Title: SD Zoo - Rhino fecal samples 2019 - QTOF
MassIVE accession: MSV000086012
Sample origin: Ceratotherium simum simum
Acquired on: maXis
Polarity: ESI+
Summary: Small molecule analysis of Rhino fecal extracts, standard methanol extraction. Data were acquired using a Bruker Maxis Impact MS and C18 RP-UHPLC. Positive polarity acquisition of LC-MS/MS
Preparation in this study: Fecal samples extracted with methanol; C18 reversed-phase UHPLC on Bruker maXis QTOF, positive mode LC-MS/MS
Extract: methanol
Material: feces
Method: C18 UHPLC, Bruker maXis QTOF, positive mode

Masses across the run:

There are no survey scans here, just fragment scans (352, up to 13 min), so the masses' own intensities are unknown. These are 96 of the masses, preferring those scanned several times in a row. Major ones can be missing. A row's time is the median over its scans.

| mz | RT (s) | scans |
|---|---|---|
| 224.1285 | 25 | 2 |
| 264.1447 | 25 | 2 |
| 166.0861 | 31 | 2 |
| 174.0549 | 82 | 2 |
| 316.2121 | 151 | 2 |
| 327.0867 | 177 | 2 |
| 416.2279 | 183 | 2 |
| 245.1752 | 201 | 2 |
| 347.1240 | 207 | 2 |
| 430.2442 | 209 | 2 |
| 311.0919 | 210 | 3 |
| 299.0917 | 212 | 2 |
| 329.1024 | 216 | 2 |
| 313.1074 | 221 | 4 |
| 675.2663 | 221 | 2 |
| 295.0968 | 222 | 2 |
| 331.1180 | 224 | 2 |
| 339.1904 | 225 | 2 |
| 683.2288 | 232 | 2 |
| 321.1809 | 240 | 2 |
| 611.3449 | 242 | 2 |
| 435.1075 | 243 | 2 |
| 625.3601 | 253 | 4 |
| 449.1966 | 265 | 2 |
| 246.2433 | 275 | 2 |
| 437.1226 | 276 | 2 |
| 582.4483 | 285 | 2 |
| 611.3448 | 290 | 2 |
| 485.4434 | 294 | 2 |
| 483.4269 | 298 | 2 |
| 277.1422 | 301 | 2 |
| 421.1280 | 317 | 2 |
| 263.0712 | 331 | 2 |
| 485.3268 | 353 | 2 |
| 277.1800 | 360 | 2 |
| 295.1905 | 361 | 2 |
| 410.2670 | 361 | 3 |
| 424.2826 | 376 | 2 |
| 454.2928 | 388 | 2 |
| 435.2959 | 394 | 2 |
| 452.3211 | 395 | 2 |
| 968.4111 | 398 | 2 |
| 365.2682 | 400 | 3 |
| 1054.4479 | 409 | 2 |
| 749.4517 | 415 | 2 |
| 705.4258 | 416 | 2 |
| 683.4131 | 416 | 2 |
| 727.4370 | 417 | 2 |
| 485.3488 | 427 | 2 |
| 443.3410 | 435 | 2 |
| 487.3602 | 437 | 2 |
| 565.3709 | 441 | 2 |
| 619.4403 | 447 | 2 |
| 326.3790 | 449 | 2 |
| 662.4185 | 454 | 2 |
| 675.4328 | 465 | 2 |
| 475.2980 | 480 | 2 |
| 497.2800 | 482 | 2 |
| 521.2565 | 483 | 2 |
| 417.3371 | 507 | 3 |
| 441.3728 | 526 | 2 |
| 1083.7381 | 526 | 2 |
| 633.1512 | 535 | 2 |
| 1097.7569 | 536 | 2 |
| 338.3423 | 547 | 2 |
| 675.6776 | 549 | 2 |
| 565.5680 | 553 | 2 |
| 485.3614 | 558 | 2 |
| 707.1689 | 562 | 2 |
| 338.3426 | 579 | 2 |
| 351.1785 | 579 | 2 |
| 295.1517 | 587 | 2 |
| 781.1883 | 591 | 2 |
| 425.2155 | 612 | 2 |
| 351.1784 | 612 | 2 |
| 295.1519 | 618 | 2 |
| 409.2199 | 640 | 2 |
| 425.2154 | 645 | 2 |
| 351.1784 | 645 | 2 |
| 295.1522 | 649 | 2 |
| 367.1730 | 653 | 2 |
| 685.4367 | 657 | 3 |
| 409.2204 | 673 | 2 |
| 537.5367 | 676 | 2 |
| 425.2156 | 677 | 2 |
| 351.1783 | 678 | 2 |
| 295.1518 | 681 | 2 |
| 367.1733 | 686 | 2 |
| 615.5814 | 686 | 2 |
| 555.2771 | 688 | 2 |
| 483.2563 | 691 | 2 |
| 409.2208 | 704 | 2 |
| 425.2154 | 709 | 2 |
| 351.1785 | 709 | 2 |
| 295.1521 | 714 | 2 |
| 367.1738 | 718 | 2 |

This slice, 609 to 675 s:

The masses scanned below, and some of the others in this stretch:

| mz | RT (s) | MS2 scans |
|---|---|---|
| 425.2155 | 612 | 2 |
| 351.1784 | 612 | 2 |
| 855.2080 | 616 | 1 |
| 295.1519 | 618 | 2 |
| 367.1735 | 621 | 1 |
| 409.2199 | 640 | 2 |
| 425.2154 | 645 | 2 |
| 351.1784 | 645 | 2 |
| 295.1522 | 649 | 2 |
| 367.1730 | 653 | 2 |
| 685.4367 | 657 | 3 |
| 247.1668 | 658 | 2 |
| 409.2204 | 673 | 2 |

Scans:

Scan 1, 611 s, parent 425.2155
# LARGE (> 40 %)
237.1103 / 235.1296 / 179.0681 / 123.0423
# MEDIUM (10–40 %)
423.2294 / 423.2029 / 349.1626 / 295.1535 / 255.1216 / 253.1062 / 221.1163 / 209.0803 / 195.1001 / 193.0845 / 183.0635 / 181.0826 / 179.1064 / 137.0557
Likely formula C20H34O8 ([M+Na]+, ion C20H34NaO8+). (p = 0.89).
Peak assignments: 123.0423 C5H8NaO2+; 179.0681 C8H12NaO3+; 179.1064 C11H15O2+; 181.0826 C8H14NaO3+; 183.0635 C7H12NaO4+; 193.0845 C9H14NaO3+; 195.1001 C9H16NaO3+; 209.0803 C11H13O4+; 235.1296 C12H20NaO3+ (loss of C8H14O5); 237.1103 C11H18NaO4+ (loss of C9H16O4)

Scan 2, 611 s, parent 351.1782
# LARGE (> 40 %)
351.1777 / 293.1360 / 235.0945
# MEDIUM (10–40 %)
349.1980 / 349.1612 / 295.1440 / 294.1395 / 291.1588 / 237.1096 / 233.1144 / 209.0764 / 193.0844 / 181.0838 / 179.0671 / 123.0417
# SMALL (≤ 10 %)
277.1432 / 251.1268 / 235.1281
Likely formula C17H28O6 ([M+Na]+, ion C17H28NaO6+). (p = 0.83).
Peak assignments: 123.0417 C5H8NaO2+; 179.0671 C8H12NaO3+ (loss of C9H16O3); 181.0838 C8H14NaO3+ (loss of C9H14O3); 193.0844 C9H14NaO3+ (loss of C8H14O3); 233.1144 C12H18NaO3+ (loss of C5H10O3); 235.0945 C11H16NaO4+ (loss of C6H12O2); 237.1096 C11H18NaO4+ (loss of C6H10O2); 293.1360 C14H22NaO5+ (loss of C3H6O); 351.1777 precursor

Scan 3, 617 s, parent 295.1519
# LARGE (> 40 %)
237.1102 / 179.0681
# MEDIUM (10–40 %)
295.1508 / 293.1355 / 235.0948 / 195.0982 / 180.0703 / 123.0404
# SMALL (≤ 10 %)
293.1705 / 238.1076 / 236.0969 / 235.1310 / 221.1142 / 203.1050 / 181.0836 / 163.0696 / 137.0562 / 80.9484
Ion formula probably C14H24NaO5+. (p = 0.80).
Structure candidates for C14H24O5 [M+Na]+, most likely first: 1,2-bis[(4S)-2,2-dimethyl-1,3-dioxolan-4-yl]but-3-en-2-ol, C=CC(O)(CC1COC(C)(C)O1)C1COC(C)(C)O1, p=16%; other, p=84%
Peak assignments: 137.0562 C6H10NaO2+ (loss of C8H14O3); 179.0681 C8H12NaO3+ (loss of C6H12O2); 181.0836 C8H14NaO3+ (loss of C6H10O2); 195.0982 C9H16NaO3+ (loss of C5H8O2); 203.1050 C11H16NaO2+ (loss of C3H8O3); 221.1142 C11H18NaO3+ (loss of C3H6O2); 235.0948 C11H16NaO4+ (loss of C3H8O); 235.1310 C12H20NaO3+ (loss of C2H4O2); 237.1102 C11H18NaO4+ (loss of C3H6O); 295.1508 precursor

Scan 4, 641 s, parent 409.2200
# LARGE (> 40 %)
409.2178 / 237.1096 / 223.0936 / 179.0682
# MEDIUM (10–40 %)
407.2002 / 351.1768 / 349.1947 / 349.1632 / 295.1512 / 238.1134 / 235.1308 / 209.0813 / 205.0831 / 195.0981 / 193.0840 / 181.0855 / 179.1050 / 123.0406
Ion formula probably C20H34NaO7+. This spectrum alone may not be enough to confirm it. (p = 0.70).
Peak assignments: 123.0406 C5H8NaO2+; 179.0682 C8H12NaO3+; 179.1050 C9H16NaO2+; 181.0855 C10H13O3+; 193.0840 C9H14NaO3+; 195.0981 C9H16NaO3+; 205.0831 C10H14NaO3+; 209.0813 C11H13O4+; 223.0936 C10H16NaO4+ (loss of C10H18O3); 235.1308 C12H20NaO3+ (loss of C8H14O4); 237.1096 C11H18NaO4+ (loss of C9H16O3); 295.1512 C14H24NaO5+ (loss of C6H10O2); 349.1632 C17H26NaO6+ (loss of C3H8O); 351.1768 C17H28NaO6+ (loss of C3H6O); 409.2178 precursor

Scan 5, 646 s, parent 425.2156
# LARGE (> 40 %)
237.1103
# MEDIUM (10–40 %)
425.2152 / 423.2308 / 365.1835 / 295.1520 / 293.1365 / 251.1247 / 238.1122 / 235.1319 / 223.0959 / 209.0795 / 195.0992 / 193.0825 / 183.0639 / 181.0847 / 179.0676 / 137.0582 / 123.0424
Likely formula C20H34O8 ([M+Na]+, ion C20H34NaO8+). (p = 0.89).
Peak assignments: 123.0424 C5H8NaO2+; 137.0582 C6H10NaO2+; 179.0676 C8H12NaO3+; 193.0825 C9H14NaO3+; 195.0992 C9H16NaO3+; 237.1103 C11H18NaO4+ (loss of C9H16O4); 251.1247 C12H20NaO4+ (loss of C8H14O4); 293.1365 C14H22NaO5+ (loss of C6H12O3); 425.2152 precursor

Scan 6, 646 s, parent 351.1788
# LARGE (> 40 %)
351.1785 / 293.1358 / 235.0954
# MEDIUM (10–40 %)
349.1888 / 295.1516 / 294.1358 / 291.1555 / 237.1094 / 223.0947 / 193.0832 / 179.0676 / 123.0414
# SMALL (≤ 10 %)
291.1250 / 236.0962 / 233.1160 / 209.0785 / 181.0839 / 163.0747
Likely formula C17H28O6 ([M+Na]+, ion C17H28NaO6+). (p = 0.83).
Peak assignments: 123.0414 C5H8NaO2+; 163.0747 C10H11O2+; 179.0676 C8H12NaO3+ (loss of C9H16O3); 181.0839 C8H14NaO3+ (loss of C9H14O3); 193.0832 C9H14NaO3+ (loss of C8H14O3); 209.0785 C9H14NaO4+ (loss of C8H14O2); 223.0947 C10H16NaO4+ (loss of C7H12O2); 235.0954 C11H16NaO4+ (loss of C6H12O2); 237.1094 C11H18NaO4+ (loss of C6H10O2); 291.1555 C15H24NaO4+ (loss of C2H4O2); 293.1358 C14H22NaO5+ (loss of C3H6O); 295.1516 C14H24NaO5+ (loss of C3H4O); 351.1785 precursor

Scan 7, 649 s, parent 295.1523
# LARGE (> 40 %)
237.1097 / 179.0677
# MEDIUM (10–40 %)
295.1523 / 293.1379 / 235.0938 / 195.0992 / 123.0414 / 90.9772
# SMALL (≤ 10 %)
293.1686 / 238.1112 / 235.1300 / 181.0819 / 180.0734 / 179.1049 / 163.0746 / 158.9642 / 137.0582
Ion formula probably C14H24NaO5+. (p = 0.80).
Structure candidates for C14H24O5 [M+Na]+, most likely first: 1,2-bis[(4S)-2,2-dimethyl-1,3-dioxolan-4-yl]but-3-en-2-ol, C=CC(O)(CC1COC(C)(C)O1)C1COC(C)(C)O1, p=16%; other, p=84%
Peak assignments: 123.0414 C5H8NaO2+ (loss of C9H16O3); 137.0582 C6H10NaO2+ (loss of C8H14O3); 179.0677 C8H12NaO3+ (loss of C6H12O2); 195.0992 C9H16NaO3+ (loss of C5H8O2); 235.0938 C11H16NaO4+ (loss of C3H8O); 237.1097 C11H18NaO4+ (loss of C3H6O); 295.1523 precursor

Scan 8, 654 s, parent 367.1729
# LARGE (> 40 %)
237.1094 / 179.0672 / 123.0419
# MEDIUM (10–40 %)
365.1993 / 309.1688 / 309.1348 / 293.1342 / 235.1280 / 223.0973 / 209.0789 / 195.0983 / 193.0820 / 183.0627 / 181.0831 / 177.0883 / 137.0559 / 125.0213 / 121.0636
Likely formula C17H28O7 ([M+Na]+, ion C17H28NaO7+). (p = 0.82).
Peak assignments: 121.0636 C6H10NaO+; 123.0419 C5H8NaO2+; 125.0213 C4H6NaO3+; 177.0883 C9H14NaO2+ (loss of C8H14O5); 179.0672 C8H12NaO3+ (loss of C9H16O4); 181.0831 C8H14NaO3+ (loss of C9H14O4); 183.0627 C7H12NaO4+ (loss of C10H16O3); 195.0983 C9H16NaO3+ (loss of C8H12O4); 209.0789 C9H14NaO4+ (loss of C8H14O3); 223.0973 C12H15O4+; 237.1094 C11H18NaO4+ (loss of C6H10O3); 293.1342 C14H22NaO5+ (loss of C3H6O2)

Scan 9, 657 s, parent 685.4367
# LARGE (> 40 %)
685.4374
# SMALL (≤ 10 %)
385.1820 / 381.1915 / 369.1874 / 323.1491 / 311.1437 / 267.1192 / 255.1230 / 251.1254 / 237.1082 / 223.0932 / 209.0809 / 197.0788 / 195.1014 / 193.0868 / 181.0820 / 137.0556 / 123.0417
Ion formula probably C42H63NaO4P+. This ion alone may not settle the call.

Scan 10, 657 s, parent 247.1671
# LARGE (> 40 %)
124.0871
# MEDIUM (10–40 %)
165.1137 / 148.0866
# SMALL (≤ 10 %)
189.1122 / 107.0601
Ion formula probably C12H19N6+. (p = 0.74).
Peak assignments: 107.0601 C6H7N2+ (loss of C6H12N4); 124.0871 C6H10N3+ (loss of C6H9N3); 148.0866 C8H10N3+ (loss of C4H9N3); 165.1137 C8H13N4+ (loss of C4H6N2)

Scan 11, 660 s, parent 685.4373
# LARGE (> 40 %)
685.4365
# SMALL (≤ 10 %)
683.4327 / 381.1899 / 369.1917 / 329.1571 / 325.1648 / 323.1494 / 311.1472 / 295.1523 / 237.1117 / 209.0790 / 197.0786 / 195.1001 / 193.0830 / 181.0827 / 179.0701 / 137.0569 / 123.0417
Composition C42H63NaO4P+; not identified further. This ion alone may not settle the call.

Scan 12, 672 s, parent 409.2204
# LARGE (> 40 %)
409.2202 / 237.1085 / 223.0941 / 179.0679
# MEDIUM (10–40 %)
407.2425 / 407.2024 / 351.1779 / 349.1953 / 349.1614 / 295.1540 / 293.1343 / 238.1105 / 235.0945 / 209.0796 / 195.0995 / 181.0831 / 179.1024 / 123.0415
Ion formula probably C23H29N4O3+. A better scan would help confirm this.

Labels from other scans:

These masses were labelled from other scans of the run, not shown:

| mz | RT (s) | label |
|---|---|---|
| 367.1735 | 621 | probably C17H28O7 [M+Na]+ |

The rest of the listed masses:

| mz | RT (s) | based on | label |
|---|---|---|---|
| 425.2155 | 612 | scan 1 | probably C20H34O8 [M+Na]+ |
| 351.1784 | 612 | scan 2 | probably C17H28O6 [M+Na]+ |
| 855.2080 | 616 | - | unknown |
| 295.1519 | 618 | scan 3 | tentatively C14H24NaO5+ |
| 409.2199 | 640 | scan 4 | tentatively C20H34NaO7+ |
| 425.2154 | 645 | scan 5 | probably C20H34O8 [M+Na]+ |
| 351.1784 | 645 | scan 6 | probably C17H28O6 [M+Na]+ |
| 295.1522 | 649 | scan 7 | tentatively C14H24NaO5+ |
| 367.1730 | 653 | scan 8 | probably C17H28O7 [M+Na]+ |
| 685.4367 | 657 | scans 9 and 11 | tentatively C42H63NaO4P+ |
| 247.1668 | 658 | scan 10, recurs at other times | tentatively C12H19N6+ (perhaps background, or a peak's tail) |
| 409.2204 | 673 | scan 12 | tentatively C23H29N4O3+ |